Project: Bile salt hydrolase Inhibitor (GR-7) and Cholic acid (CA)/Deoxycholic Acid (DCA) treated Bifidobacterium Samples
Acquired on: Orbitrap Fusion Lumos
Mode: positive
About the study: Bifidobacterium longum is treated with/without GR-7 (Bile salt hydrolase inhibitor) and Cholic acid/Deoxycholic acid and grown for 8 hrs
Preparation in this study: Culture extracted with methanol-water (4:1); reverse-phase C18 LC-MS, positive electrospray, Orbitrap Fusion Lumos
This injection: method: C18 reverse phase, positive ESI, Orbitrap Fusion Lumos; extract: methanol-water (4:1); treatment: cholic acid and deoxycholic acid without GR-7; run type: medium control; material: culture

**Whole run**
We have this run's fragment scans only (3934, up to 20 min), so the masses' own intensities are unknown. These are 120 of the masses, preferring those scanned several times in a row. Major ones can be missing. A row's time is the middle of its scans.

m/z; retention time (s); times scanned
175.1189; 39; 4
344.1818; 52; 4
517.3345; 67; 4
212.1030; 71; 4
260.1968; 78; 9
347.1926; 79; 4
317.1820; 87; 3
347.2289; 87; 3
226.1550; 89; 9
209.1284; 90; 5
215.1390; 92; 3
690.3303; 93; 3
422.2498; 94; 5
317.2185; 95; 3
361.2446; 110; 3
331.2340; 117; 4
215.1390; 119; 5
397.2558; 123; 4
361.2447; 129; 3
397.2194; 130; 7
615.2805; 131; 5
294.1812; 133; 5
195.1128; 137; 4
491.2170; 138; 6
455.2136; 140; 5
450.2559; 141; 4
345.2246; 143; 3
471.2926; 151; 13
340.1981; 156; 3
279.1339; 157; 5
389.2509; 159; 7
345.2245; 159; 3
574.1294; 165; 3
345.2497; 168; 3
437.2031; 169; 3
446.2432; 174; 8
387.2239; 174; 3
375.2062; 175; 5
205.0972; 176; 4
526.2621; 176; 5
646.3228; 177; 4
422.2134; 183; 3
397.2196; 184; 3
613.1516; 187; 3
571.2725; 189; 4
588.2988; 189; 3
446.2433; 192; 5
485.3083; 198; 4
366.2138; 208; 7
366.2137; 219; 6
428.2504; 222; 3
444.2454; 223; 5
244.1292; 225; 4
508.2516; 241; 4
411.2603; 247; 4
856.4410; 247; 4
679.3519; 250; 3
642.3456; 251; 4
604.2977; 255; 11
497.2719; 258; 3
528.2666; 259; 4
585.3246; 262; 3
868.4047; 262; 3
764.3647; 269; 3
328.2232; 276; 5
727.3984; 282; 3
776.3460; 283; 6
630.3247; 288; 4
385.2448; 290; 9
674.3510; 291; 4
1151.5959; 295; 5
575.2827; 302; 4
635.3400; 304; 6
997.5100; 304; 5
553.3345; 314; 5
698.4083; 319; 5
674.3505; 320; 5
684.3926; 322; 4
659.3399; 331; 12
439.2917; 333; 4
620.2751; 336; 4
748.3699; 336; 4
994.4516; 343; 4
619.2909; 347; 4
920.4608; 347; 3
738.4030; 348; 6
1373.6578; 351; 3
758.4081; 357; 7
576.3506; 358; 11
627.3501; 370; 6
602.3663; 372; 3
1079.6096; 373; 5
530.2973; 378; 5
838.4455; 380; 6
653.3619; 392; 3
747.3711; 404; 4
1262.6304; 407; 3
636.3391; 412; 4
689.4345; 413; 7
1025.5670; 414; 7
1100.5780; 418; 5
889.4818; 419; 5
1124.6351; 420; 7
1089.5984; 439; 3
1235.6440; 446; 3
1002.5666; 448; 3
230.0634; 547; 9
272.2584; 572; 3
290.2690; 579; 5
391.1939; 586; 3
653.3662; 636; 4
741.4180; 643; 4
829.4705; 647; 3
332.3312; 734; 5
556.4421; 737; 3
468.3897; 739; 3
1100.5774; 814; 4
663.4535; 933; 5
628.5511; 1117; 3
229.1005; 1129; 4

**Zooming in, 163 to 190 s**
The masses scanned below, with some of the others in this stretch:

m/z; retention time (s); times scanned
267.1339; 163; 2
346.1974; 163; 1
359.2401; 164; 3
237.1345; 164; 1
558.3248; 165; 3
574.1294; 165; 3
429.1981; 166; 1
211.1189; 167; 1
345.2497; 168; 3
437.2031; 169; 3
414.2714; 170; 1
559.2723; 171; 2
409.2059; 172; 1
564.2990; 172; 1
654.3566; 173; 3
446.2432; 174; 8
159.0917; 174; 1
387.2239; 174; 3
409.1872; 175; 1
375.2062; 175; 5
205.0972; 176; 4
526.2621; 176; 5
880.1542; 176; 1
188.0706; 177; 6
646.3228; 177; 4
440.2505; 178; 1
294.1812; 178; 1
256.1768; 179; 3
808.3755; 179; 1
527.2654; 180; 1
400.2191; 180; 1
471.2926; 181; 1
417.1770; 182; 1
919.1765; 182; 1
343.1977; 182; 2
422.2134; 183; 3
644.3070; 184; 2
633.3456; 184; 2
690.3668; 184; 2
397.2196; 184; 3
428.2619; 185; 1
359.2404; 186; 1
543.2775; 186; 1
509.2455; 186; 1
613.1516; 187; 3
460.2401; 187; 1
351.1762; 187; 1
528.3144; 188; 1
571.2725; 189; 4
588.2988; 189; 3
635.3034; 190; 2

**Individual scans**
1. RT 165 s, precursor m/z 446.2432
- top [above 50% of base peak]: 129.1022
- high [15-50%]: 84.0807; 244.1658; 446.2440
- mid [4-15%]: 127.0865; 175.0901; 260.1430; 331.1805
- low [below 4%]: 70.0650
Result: Likely formula C19H35N5O5S ([M+H]+, ion C19H36N5O5S+). Estimated probability 0.97.
Peaks: 446.2440 = C19H36N5O5S+ precursor; 331.1805 = C14H27N4O3S+; 260.1430 = C11H22N3O2S+; 244.1658 = C11H22N3O3+; 175.0901 = C7H15N2OS+; 129.1022 = C6H13N2O+; 127.0865 = C6H11N2O+; 84.0807 = C5H10N+
Candidates for C19H35N5O5S [M+H]+, with the chance of each: CSCCC(NC(=O)C(C)N)C(=O)NC(CCCCN)C(=O)N1CCCC1C(=O)O (in silico): 13%; something else: 87%

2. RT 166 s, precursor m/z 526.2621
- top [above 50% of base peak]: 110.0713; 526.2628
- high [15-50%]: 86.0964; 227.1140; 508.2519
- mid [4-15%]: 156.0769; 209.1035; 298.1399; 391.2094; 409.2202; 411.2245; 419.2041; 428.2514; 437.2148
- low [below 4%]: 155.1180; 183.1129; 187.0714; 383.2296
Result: Likely formula C22H35N7O8 ([M+H]+, ion C22H36N7O8+). Estimated probability 0.97.
Peaks: 526.2628 = C22H36N7O8+ precursor; 508.2519 = C22H34N7O7+ loss of H2O; 437.2148 = C19H29N6O6+ loss of C3H7NO2; 419.2041 = C19H27N6O5+; 411.2245 = C19H31N4O6+; 391.2094 = C18H27N6O4+; 298.1399 = C13H20N3O5+; 227.1140 = C9H15N4O3+; 209.1035 = C9H13N4O2+; 183.1129 = C9H15N2O2+; 156.0769 = C6H10N3O2+; 155.1180 = C8H15N2O+; 110.0713 = C5H8N3+; 86.0964 = C5H12N+
Candidates for C22H35N7O8 [M+H]+, with the chance of each: CCC(C)C(NC(=O)CNC(=O)C(N)CCC(=O)O)C(=O)NC(Cc1cnc[nH]1)C(=O)NC(C)C(=O)O (in silico): 14%; CC(C)CC(NC(=O)CNC(=O)C(N)CCC(=O)O)C(=O)NC(Cc1cnc[nH]1)C(=O)NC(C)C(=O)O: 8%; something else: 78%

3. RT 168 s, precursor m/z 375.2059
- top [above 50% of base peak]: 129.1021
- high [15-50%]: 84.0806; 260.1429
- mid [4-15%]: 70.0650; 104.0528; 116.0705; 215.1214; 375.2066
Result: Likely formula C16H30N4O4S ([M+H]+, ion C16H31N4O4S+). Estimated probability 1.00.
Peaks: 375.2066 = C16H31N4O4S+ precursor; 260.1429 = C11H22N3O2S+; 215.1214 = C10H19N2OS+; 129.1021 = C6H13N2O+; 116.0705 = C5H10NO2+; 104.0528 = C4H10NS+; 84.0806 = C5H10N+; 70.0650 = C4H8N+
Candidates for C16H30N4O4S [M+H]+, with the chance of each: Met-Lys-Pro, CSCCC(N)C(=O)NC(CCCCN)C(=O)N1CCCC1C(=O)O: 47%; Lys-Met-Pro, CSCCC(NC(=O)C(N)CCCCN)C(=O)N1CCCC1C(=O)O: 4%; something else: 49%

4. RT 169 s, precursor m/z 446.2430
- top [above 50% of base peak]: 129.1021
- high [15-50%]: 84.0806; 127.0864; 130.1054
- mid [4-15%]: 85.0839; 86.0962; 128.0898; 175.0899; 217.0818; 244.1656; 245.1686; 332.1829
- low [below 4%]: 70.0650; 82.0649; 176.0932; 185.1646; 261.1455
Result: Likely formula C19H35N5O5S ([M+H]+, ion C19H36N5O5S+). Estimated probability 1.00. Class: Polypeptides.
Peaks: 245.1686 = C12H25N2OS+; 244.1656 = C11H22N3O3+; 217.0818 = C8H13N2O5+; 175.0899 = C7H15N2OS+; 129.1021 = C6H13N2O+; 127.0864 = C6H11N2O+; 86.0962 = C5H12N+; 84.0806 = C5H10N+
Candidates for C19H35N5O5S [M+H]+, with the chance of each: CSCCC(NC(=O)C(C)N)C(=O)NC(CCCCN)C(=O)N1CCCC1C(=O)O (in silico): 19%; something else: 81%

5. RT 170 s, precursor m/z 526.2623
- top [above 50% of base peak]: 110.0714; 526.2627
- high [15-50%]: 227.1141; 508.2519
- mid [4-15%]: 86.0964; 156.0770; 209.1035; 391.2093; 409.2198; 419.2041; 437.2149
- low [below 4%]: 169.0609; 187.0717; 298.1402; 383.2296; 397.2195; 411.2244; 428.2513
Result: Likely formula C22H35N7O8 ([M+H]+, ion C22H36N7O8+). Estimated probability 0.97.
Peaks: 526.2627 = C22H36N7O8+ precursor; 508.2519 = C22H34N7O7+ loss of H2O; 437.2149 = C19H29N6O6+ loss of C3H7NO2; 419.2041 = C19H27N6O5+; 411.2244 = C19H31N4O6+; 409.2198 = C18H29N6O5+; 397.2195 = C17H29N6O5+; 391.2093 = C18H27N6O4+; 298.1402 = C13H20N3O5+; 227.1141 = C9H15N4O3+; 209.1035 = C9H13N4O2+; 156.0770 = C6H10N3O2+; 110.0714 = C5H8N3+; 86.0964 = C5H12N+
Candidates for C22H35N7O8 [M+H]+, with the chance of each: CCC(C)C(NC(=O)CNC(=O)C(N)CCC(=O)O)C(=O)NC(Cc1cnc[nH]1)C(=O)NC(C)C(=O)O (in silico): 14%; CC(C)CC(NC(=O)CNC(=O)C(N)CCC(=O)O)C(=O)NC(Cc1cnc[nH]1)C(=O)NC(C)C(=O)O: 8%; something else: 78%

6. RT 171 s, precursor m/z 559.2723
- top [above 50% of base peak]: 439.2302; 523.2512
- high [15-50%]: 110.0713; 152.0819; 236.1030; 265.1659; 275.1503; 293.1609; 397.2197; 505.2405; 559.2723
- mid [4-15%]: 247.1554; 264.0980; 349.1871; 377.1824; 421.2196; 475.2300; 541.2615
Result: Likely formula C23H38N6O10 ([M+H]+, ion C23H39N6O10+). Estimated probability 0.76.
Peaks: 559.2723 = C23H39N6O10+ precursor; 541.2615 = C23H37N6O9+ loss of H2O; 523.2512 = C23H35N6O8+ loss of 2 H2O; 505.2405 = C23H33N6O7+ loss of 3 H2O; 475.2300 = C22H31N6O6+; 439.2302 = C19H31N6O6+; 421.2196 = C19H29N6O5+; 397.2197 = C17H29N6O5+; 377.1824 = C18H25N4O5+; 349.1871 = C17H25N4O4+; 293.1609 = C14H21N4O3+; 275.1503 = C14H19N4O2+; 265.1659 = C13H21N4O2+; 264.0980 = C12H14N3O4+; 247.1554 = C13H19N4O+; 236.1030 = C11H14N3O3+; 152.0819 = C7H10N3O+; 110.0713 = C5H8N3+

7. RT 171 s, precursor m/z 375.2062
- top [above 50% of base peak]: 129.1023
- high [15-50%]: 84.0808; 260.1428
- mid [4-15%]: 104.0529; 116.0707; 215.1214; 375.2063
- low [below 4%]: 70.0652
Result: Likely formula C16H30N4O4S ([M+H]+, ion C16H31N4O4S+). Estimated probability 1.00.
Peaks: 375.2063 = C16H31N4O4S+ precursor; 260.1428 = C11H22N3O2S+; 215.1214 = C10H19N2OS+; 129.1023 = C6H13N2O+; 116.0707 = C5H10NO2+; 104.0529 = C4H10NS+; 84.0808 = C5H10N+
Candidates for C16H30N4O4S [M+H]+, with the chance of each: Met-Lys-Pro, CSCCC(N)C(=O)NC(CCCCN)C(=O)N1CCCC1C(=O)O: 47%; Lys-Met-Pro, CSCCC(NC(=O)C(N)CCCCN)C(=O)N1CCCC1C(=O)O: 4%; something else: 49%

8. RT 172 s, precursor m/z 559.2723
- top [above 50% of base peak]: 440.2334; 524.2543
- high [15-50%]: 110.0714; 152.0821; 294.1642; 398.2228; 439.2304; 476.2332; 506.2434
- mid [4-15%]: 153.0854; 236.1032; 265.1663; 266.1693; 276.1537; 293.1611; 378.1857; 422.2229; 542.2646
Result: Best ion formula, uncertain: C23H39N6O10+. A better scan would help confirm this.

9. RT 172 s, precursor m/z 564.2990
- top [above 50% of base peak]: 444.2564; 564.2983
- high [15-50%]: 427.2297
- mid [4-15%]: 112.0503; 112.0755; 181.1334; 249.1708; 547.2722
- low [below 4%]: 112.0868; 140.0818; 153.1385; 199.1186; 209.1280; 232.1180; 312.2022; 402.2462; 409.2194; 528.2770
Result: Losses from the precursor: NH3 to 547.2722. Fragments with one fitting formula: 112.0868 C5H10N3+, 112.0755 C6H10NO+, 112.0503 C4H6N3O+.

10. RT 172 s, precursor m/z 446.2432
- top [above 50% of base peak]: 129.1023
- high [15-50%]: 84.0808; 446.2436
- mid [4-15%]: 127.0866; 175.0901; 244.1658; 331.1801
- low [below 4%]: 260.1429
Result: Likely formula C19H35N5O5S ([M+H]+, ion C19H36N5O5S+). Estimated probability 0.97.
Peaks: 446.2436 = C19H36N5O5S+ precursor; 331.1801 = C14H27N4O3S+; 244.1658 = C11H22N3O3+; 175.0901 = C7H15N2OS+; 129.1023 = C6H13N2O+; 127.0866 = C6H11N2O+; 84.0808 = C5H10N+
Candidates for C19H35N5O5S [M+H]+, with the chance of each: CSCCC(NC(=O)C(C)N)C(=O)NC(CCCCN)C(=O)N1CCCC1C(=O)O (in silico): 13%; something else: 87%

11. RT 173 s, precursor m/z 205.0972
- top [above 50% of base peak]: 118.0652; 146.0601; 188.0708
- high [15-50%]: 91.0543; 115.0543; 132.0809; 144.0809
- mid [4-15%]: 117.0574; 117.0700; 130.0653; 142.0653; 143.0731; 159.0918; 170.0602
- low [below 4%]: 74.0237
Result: Level 2: Tryptophan | C11H12N2O2 | [M+H]+ | NC(Cc1c[nH]c2ccccc12)C(=O)O.
Peaks: 188.0708 = C11H10NO2+ loss of NH3; 170.0602 = C11H8NO+ loss of H2O + NH3; 159.0918 = C10H11N2+ tryptophan immonium; 146.0601 = C9H8NO+ loss of C2H5NO; 144.0809 = C10H10N+ loss of CH3NO2; 143.0731 = C10H9N+•; 142.0653 = C10H8N+ loss of CH5NO2; 132.0809 = C9H10N+ (piece *Cc1c[nH]c2ccccc12); 130.0653 = C9H8N+ indolylmethyl (quinolinium); 118.0652 = C8H8N+ (piece *c1c[nH]c2ccccc12); 117.0574 = C8H7N+•; 115.0543 = C9H7+ loss of C2H6N2O2; 91.0543 = C7H7+

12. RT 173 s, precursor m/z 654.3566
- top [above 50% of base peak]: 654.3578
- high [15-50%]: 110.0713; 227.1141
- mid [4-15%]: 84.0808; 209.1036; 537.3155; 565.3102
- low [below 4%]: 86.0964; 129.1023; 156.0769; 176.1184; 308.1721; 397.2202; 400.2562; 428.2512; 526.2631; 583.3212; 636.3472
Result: Likely formula C28H47N9O9 ([M+H]+, ion C28H48N9O9+). Estimated probability 0.99.
Peaks: 654.3578 = C28H48N9O9+ precursor; 636.3472 = C28H46N9O8+ loss of H2O; 308.1721 = C14H22N5O3+; 227.1141 = C9H15N4O3+; 209.1036 = C9H13N4O2+; 176.1184 = C10H14N3+; 156.0769 = C6H10N3O2+; 129.1023 = C6H13N2O+; 110.0713 = C5H8N3+; 86.0964 = C5H12N+; 84.0808 = C5H10N+

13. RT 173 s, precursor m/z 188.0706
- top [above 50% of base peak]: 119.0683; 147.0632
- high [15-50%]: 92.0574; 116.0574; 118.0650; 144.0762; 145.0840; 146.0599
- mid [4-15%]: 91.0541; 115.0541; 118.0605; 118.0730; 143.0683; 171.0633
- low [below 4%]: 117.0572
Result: Appears at about the same time as scan 11, and the two masses fit one molecule, C11H12N2O2, as [M+H]+ there and [M+H-NH3]+ here. The ion is then C11H10NO2+.

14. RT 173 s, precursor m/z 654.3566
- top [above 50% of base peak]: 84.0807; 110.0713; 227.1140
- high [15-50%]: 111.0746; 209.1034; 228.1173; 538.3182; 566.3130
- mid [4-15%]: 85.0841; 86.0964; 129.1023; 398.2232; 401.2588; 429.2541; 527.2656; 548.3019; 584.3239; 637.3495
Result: Likely formula C28H47N9O9 ([M+H]+, ion C28H48N9O9+). Estimated probability 0.98.
Peaks: 548.3019 = C22H42N7O9+; 538.3182 = C21H44N7O9+; 227.1140 = C9H15N4O3+; 209.1034 = C9H13N4O2+; 129.1023 = C6H13N2O+; 110.0713 = C5H8N3+; 86.0964 = C5H12N+; 84.0807 = C5H10N+

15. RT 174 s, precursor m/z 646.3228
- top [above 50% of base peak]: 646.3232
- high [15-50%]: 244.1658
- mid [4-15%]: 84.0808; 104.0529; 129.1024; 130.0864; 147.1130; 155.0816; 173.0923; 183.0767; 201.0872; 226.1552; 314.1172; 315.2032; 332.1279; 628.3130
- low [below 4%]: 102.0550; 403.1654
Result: Likely CSCCC(NC(=O)C(C)NC(=O)C(N)CCC(=O)O)C(=O)NC(C)C(=O)N1CCCC1C(=O)NC(CCCCN)C(=O)O or a close isomer (C27H47N7O9S, [M+H]+). Estimated probability 0.74.
Peaks: 646.3232 = C27H48N7O9S+ precursor; 628.3130 = C27H46N7O8S+ loss of H2O; 315.2032 = C14H27N4O4+; 244.1658 = C11H22N3O3+; 226.1552 = C11H20N3O2+; 183.0767 = C8H11N2O3+; 173.0923 = C7H13N2O3+; 155.0816 = C7H11N2O2+; 147.1130 = C6H15N2O2+; 130.0864 = C6H12NO2+; 129.1024 = C6H13N2O+; 104.0529 = C4H10NS+; 102.0550 = C4H8NO2+; 84.0808 = C5H10N+

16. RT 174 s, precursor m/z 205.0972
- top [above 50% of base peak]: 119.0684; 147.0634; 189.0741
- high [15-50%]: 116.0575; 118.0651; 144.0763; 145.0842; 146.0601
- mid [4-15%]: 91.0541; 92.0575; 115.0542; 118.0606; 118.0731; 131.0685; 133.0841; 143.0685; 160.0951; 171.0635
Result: Composition C11H13N2O2+; not identified further. Much of the strong signal is not assigned to this ion.

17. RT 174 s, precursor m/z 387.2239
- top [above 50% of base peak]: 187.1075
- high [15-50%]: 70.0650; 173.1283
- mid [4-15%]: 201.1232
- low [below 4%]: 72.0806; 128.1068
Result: Likely formula C17H30N4O6 ([M+H]+, ion C17H31N4O6+). Estimated probability 1.00.
Peaks: 201.1232 = C9H17N2O3+; 187.1075 = C8H15N2O3+; 173.1283 = C8H17N2O2+; 70.0650 = C4H8N+
Candidates for C17H30N4O6 [M+H]+, with the chance of each: CC(NC(=O)C1CCCN1C(=O)C(NC(=O)C(N)C(C)O)C(C)C)C(=O)O (in silico): 21%; something else: 79%

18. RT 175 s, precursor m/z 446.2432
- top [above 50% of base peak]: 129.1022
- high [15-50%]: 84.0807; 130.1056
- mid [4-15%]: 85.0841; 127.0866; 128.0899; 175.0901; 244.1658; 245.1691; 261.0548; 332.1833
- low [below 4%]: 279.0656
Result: Likely formula C19H35N5O5S ([M+H]+, ion C19H36N5O5S+). Estimated probability 0.99.
Peaks: 261.0548 = C9H13N2O5S+; 244.1658 = C11H22N3O3+; 175.0901 = C7H15N2OS+; 129.1022 = C6H13N2O+; 127.0866 = C6H11N2O+; 84.0807 = C5H10N+
Candidates for C19H35N5O5S [M+H]+, with the chance of each: CSCCC(NC(=O)C(C)N)C(=O)NC(CCCCN)C(=O)N1CCCC1C(=O)O (in silico): 19%; something else: 81%

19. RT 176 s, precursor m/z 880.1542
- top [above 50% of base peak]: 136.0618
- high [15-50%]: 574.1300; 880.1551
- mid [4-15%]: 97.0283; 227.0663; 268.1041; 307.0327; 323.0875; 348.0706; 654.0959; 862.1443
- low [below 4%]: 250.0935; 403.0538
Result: [M+H]+ of C28H35N9O20P2; a weak lead is Nc1ncnc2c1ncn2C1OC(CO)C(OP(=O)(O)OCC2OC(n3ccc(=O)[nH]c3=O)C(O)C2OP(=O)(O)OCC2OC(n3ccc(=O)[nH]c3=O)C(O)C2O)C1O or something close to it. Estimated probability 0.52.
Peaks: 880.1551 = C28H36N9O20P2+ precursor; 862.1443 = C28H34N9O19P2+ loss of H2O; 227.0663 = C9H11N2O5+; 136.0618 = C5H6N5+; 97.0283 = C5H5O2+

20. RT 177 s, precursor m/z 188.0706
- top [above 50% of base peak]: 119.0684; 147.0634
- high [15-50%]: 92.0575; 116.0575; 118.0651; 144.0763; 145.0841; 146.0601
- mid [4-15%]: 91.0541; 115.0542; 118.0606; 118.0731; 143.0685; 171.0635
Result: Elutes with scan 11, and the two masses fit one molecule, C11H12N2O2, as [M+H]+ there and [M+H-NH3]+ here. The ion is then C11H10NO2+.

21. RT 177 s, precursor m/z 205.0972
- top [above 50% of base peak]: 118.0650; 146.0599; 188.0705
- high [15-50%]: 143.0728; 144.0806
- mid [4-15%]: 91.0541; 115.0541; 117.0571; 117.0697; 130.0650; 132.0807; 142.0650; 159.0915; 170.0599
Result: C11H12N2O2, seen as [M+H]+. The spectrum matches Tryptophan, NC(Cc1c[nH]c2ccccc12)C(=O)O (MSI level 2).
Peaks: 188.0705 = C11H10NO2+ loss of NH3; 170.0599 = C11H8NO+ loss of H2O + NH3; 159.0915 = C10H11N2+ tryptophan immonium; 146.0599 = C9H8NO+ loss of C2H5NO; 144.0806 = C10H10N+ loss of CH3NO2; 143.0728 = C10H9N+•; 142.0650 = C10H8N+ loss of CH5NO2; 132.0807 = C9H10N+ (piece *Cc1c[nH]c2ccccc12); 130.0650 = C9H8N+ indolylmethyl (quinolinium); 118.0650 = C8H8N+ (piece *c1c[nH]c2ccccc12); 117.0697 = C9H9+ loss of C2H4N2O2; 115.0541 = C9H7+ loss of C2H6N2O2; 91.0541 = C7H7+

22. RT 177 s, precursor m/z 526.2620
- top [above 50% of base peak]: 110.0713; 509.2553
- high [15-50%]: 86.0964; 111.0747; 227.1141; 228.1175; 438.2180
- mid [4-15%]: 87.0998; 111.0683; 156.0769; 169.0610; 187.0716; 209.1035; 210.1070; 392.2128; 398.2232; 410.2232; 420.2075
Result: [M+H]+ of C22H35N7O8; a weak lead is CC(C)CC(NC(=O)CNC(=O)C(N)CCC(=O)O)C(=O)NC(Cc1cnc[nH]1)C(=O)NC(C)C(=O)O or something close to it. Estimated probability 0.52.
Peaks: 420.2075 = C16H30N5O8+; 410.2232 = C15H32N5O8+; 398.2232 = C14H32N5O8+; 392.2128 = C15H30N5O7+; 227.1141 = C9H15N4O3+; 209.1035 = C9H13N4O2+; 187.0716 = C7H11N2O4+; 169.0610 = C7H9N2O3+; 156.0769 = C6H10N3O2+; 110.0713 = C5H8N3+; 86.0964 = C5H12N+
Candidates for C22H35N7O8 [M+H]+, with the chance of each: CC(C)CC(NC(=O)CNC(=O)C(N)CCC(=O)O)C(=O)NC(Cc1cnc[nH]1)C(=O)NC(C)C(=O)O: 11%; something else: 89%

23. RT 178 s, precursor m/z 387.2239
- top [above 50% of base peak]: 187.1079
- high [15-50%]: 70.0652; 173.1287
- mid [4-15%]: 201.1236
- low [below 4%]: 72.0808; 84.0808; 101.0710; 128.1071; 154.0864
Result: Likely formula C17H30N4O6 ([M+H]+, ion C17H31N4O6+). Estimated probability 1.00.
Peaks: 201.1236 = C9H17N2O3+; 187.1079 = C8H15N2O3+; 173.1287 = C8H17N2O2+; 70.0652 = C4H8N+
Candidates for C17H30N4O6 [M+H]+, with the chance of each: CC(NC(=O)C1CCCN1C(=O)C(NC(=O)C(N)C(C)O)C(C)C)C(=O)O (in silico): 21%; something else: 79%

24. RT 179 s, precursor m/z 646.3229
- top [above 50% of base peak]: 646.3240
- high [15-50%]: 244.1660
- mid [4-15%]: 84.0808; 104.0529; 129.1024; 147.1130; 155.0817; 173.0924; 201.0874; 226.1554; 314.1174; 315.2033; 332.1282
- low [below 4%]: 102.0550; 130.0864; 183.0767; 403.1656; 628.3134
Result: Likely CSCCC(NC(=O)C(C)NC(=O)C(N)CCC(=O)O)C(=O)NC(C)C(=O)N1CCCC1C(=O)NC(CCCCN)C(=O)O or a close isomer (C27H47N7O9S, [M+H]+). Estimated probability 0.74.
Peaks: 646.3240 = C27H48N7O9S+ precursor; 628.3134 = C27H46N7O8S+ loss of H2O; 315.2033 = C14H27N4O4+; 244.1660 = C11H22N3O3+; 226.1554 = C11H20N3O2+; 183.0767 = C8H11N2O3+; 173.0924 = C7H13N2O3+; 155.0817 = C7H11N2O2+; 147.1130 = C6H15N2O2+; 130.0864 = C6H12NO2+; 129.1024 = C6H13N2O+; 104.0529 = C4H10NS+; 102.0550 = C4H8NO2+; 84.0808 = C5H10N+

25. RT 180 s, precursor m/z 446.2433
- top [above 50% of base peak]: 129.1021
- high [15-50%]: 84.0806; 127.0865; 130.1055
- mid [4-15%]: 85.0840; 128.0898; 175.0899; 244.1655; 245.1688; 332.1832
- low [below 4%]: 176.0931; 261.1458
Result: Likely formula C19H35N5O5S ([M+H]+, ion C19H36N5O5S+). Estimated probability 1.00.
Peaks: 245.1688 = C12H25N2OS+; 244.1655 = C11H22N3O3+; 175.0899 = C7H15N2OS+; 129.1021 = C6H13N2O+; 127.0865 = C6H11N2O+; 84.0806 = C5H10N+
Candidates for C19H35N5O5S [M+H]+, with the chance of each: CSCCC(NC(=O)C(C)N)C(=O)NC(CCCCN)C(=O)N1CCCC1C(=O)O (in silico): 19%; something else: 81%

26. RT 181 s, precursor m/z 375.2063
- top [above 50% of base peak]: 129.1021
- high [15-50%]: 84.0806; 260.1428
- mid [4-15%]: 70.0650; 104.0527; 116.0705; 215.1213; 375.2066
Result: Likely formula C16H30N4O4S ([M+H]+, ion C16H31N4O4S+). Estimated probability 1.00.
Peaks: 375.2066 = C16H31N4O4S+ precursor; 260.1428 = C11H22N3O2S+; 215.1213 = C10H19N2OS+; 129.1021 = C6H13N2O+; 116.0705 = C5H10NO2+; 104.0527 = C4H10NS+; 84.0806 = C5H10N+; 70.0650 = C4H8N+
Candidates for C16H30N4O4S [M+H]+, with the chance of each: Met-Lys-Pro, CSCCC(N)C(=O)NC(CCCCN)C(=O)N1CCCC1C(=O)O: 47%; Lys-Met-Pro, CSCCC(NC(=O)C(N)CCCCN)C(=O)N1CCCC1C(=O)O: 4%; something else: 49%

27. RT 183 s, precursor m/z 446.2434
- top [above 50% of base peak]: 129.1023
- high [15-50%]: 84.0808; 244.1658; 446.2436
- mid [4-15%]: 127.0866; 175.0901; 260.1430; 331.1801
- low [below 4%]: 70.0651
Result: Likely formula C19H35N5O5S ([M+H]+, ion C19H36N5O5S+). Estimated probability 0.97. Class: Polypeptides.
Peaks: 446.2436 = C19H36N5O5S+ precursor; 331.1801 = C14H27N4O3S+; 260.1430 = C11H22N3O2S+; 244.1658 = C11H22N3O3+; 175.0901 = C7H15N2OS+; 129.1023 = C6H13N2O+; 127.0866 = C6H11N2O+; 84.0808 = C5H10N+
Candidates for C19H35N5O5S [M+H]+, with the chance of each: CSCCC(NC(=O)C(C)N)C(=O)NC(CCCCN)C(=O)N1CCCC1C(=O)O (in silico): 13%; something else: 87%

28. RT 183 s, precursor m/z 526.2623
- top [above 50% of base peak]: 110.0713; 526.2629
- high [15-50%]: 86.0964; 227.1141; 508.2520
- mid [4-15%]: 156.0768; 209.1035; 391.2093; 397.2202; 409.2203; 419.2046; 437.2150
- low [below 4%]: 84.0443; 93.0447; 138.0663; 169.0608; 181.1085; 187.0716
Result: Likely formula C22H35N7O8 ([M+H]+, ion C22H36N7O8+). Estimated probability 0.98.
Peaks: 526.2629 = C22H36N7O8+ precursor; 508.2520 = C22H34N7O7+ loss of H2O; 437.2150 = C19H29N6O6+ loss of C3H7NO2; 391.2093 = C18H27N6O4+; 227.1141 = C9H15N4O3+; 209.1035 = C9H13N4O2+; 156.0768 = C6H10N3O2+; 110.0713 = C5H8N3+; 86.0964 = C5H12N+
Candidates for C22H35N7O8 [M+H]+, with the chance of each: CCC(C)C(NC(=O)CNC(=O)C(N)CCC(=O)O)C(=O)NC(Cc1cnc[nH]1)C(=O)NC(C)C(=O)O (in silico): 14%; CC(C)CC(NC(=O)CNC(=O)C(N)CCC(=O)O)C(=O)NC(Cc1cnc[nH]1)C(=O)NC(C)C(=O)O: 8%; something else: 78%

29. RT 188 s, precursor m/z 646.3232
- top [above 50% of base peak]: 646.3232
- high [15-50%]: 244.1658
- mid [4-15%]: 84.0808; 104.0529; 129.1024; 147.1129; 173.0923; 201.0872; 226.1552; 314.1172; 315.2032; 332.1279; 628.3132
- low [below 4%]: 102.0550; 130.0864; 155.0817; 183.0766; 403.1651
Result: Likely CSCCC(NC(=O)C(C)NC(=O)C(N)CCC(=O)O)C(=O)NC(C)C(=O)N1CCCC1C(=O)NC(CCCCN)C(=O)O or a close isomer (C27H47N7O9S, [M+H]+). Estimated probability 0.74. Class: Polypeptides.
Peaks: 646.3232 = C27H48N7O9S+ precursor; 628.3132 = C27H46N7O8S+ loss of H2O; 403.1651 = C16H27N4O6S+; 315.2032 = C14H27N4O4+; 244.1658 = C11H22N3O3+; 226.1552 = C11H20N3O2+; 183.0766 = C8H11N2O3+; 173.0923 = C7H13N2O3+; 155.0817 = C7H11N2O2+; 147.1129 = C6H15N2O2+; 130.0864 = C6H12NO2+; 129.1024 = C6H13N2O+; 104.0529 = C4H10NS+; 102.0550 = C4H8NO2+; 84.0808 = C5H10N+

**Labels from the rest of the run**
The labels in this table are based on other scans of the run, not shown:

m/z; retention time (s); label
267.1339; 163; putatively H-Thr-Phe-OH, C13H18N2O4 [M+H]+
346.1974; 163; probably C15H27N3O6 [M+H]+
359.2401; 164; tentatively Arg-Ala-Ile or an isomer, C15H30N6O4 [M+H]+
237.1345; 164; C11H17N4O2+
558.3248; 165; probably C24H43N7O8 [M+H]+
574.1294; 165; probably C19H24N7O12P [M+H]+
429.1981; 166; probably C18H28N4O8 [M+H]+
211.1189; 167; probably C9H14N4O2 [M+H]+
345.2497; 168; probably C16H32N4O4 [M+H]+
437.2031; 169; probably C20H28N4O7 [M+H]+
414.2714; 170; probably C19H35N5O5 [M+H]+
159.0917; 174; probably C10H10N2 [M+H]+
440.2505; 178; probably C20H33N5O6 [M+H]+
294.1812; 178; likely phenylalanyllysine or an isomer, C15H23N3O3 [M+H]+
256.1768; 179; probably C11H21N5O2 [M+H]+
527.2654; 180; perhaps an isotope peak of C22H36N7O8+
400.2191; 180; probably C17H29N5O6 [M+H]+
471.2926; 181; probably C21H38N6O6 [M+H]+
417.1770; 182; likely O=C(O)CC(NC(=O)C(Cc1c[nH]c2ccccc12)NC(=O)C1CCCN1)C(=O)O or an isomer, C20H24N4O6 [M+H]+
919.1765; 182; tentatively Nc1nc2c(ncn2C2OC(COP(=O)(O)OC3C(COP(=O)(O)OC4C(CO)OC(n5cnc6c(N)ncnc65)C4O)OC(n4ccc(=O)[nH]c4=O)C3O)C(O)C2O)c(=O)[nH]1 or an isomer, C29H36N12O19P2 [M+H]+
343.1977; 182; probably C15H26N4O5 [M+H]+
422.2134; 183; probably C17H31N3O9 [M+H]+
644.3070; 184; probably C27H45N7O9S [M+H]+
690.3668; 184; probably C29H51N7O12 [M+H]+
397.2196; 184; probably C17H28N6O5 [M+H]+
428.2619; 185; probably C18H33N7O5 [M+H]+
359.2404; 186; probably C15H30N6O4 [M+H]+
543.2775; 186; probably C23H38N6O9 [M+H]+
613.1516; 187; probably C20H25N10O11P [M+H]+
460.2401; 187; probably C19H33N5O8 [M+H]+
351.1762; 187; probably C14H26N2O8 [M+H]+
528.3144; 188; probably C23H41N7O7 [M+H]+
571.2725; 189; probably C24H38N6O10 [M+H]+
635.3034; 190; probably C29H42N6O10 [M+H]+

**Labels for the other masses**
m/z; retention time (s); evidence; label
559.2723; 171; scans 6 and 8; probably C23H38N6O10 [M+H]+
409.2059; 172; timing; probably [M+Na]+ of the molecule that gives 387.2239 (C17H30N4O6)
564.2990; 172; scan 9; not assigned
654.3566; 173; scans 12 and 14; probably C28H47N9O9 [M+H]+
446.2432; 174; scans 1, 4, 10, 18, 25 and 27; probably C19H35N5O5S [M+H]+
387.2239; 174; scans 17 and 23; probably C17H30N4O6 [M+H]+
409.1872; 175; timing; probably [2M+H]+ of the molecule that gives 205.0972 (putatively Tryptophan)
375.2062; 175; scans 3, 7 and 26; probably C16H30N4O4S [M+H]+
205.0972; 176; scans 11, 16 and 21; putatively Tryptophan, C11H12N2O2 [M+H]+
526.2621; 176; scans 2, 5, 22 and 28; tentatively CC(C)CC(NC(=O)CNC(=O)C(N)CCC(=O)O)C(=O)NC(Cc1cnc[nH]1)C(=O)NC(C)C(=O)O or an isomer, C22H35N7O8 [M+H]+
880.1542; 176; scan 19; tentatively Nc1ncnc2c1ncn2C1OC(CO)C(OP(=O)(O)OCC2OC(n3ccc(=O)[nH]c3=O)C(O)C2OP(=O)(O)OCC2OC(n3ccc(=O)[nH]c3=O)C(O)C2O)C1O or an isomer, C28H35N9O20P2 [M+H]+
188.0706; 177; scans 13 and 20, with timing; probably [M+H-NH3]+ of the molecule that gives 205.0972 (putatively Tryptophan)
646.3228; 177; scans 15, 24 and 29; likely CSCCC(NC(=O)C(C)NC(=O)C(N)CCC(=O)O)C(=O)NC(C)C(=O)N1CCCC1C(=O)NC(CCCCN)C(=O)O or an isomer, C27H47N7O9S [M+H]+
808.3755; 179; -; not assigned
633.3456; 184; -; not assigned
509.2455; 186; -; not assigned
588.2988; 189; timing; probably [M+NH4]+ of the molecule that gives 571.2725 (C24H38N6O10)

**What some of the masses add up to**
- At 174 s, 2 masses probably come from one molecule, C17H30N4O6: 387.2239 [M+H]+ and 409.2059 [M+Na]+.
- At 176 s, 3 masses probably come from one molecule, putatively Tryptophan (C11H12N2O2): 205.0972 [M+H]+, 409.1872 [2M+H]+ and 188.0706 [M+H-NH3]+.
- At 189 s, 2 masses probably come from one molecule, C24H38N6O10: 571.2725 [M+H]+ and 588.2988 [M+NH4]+.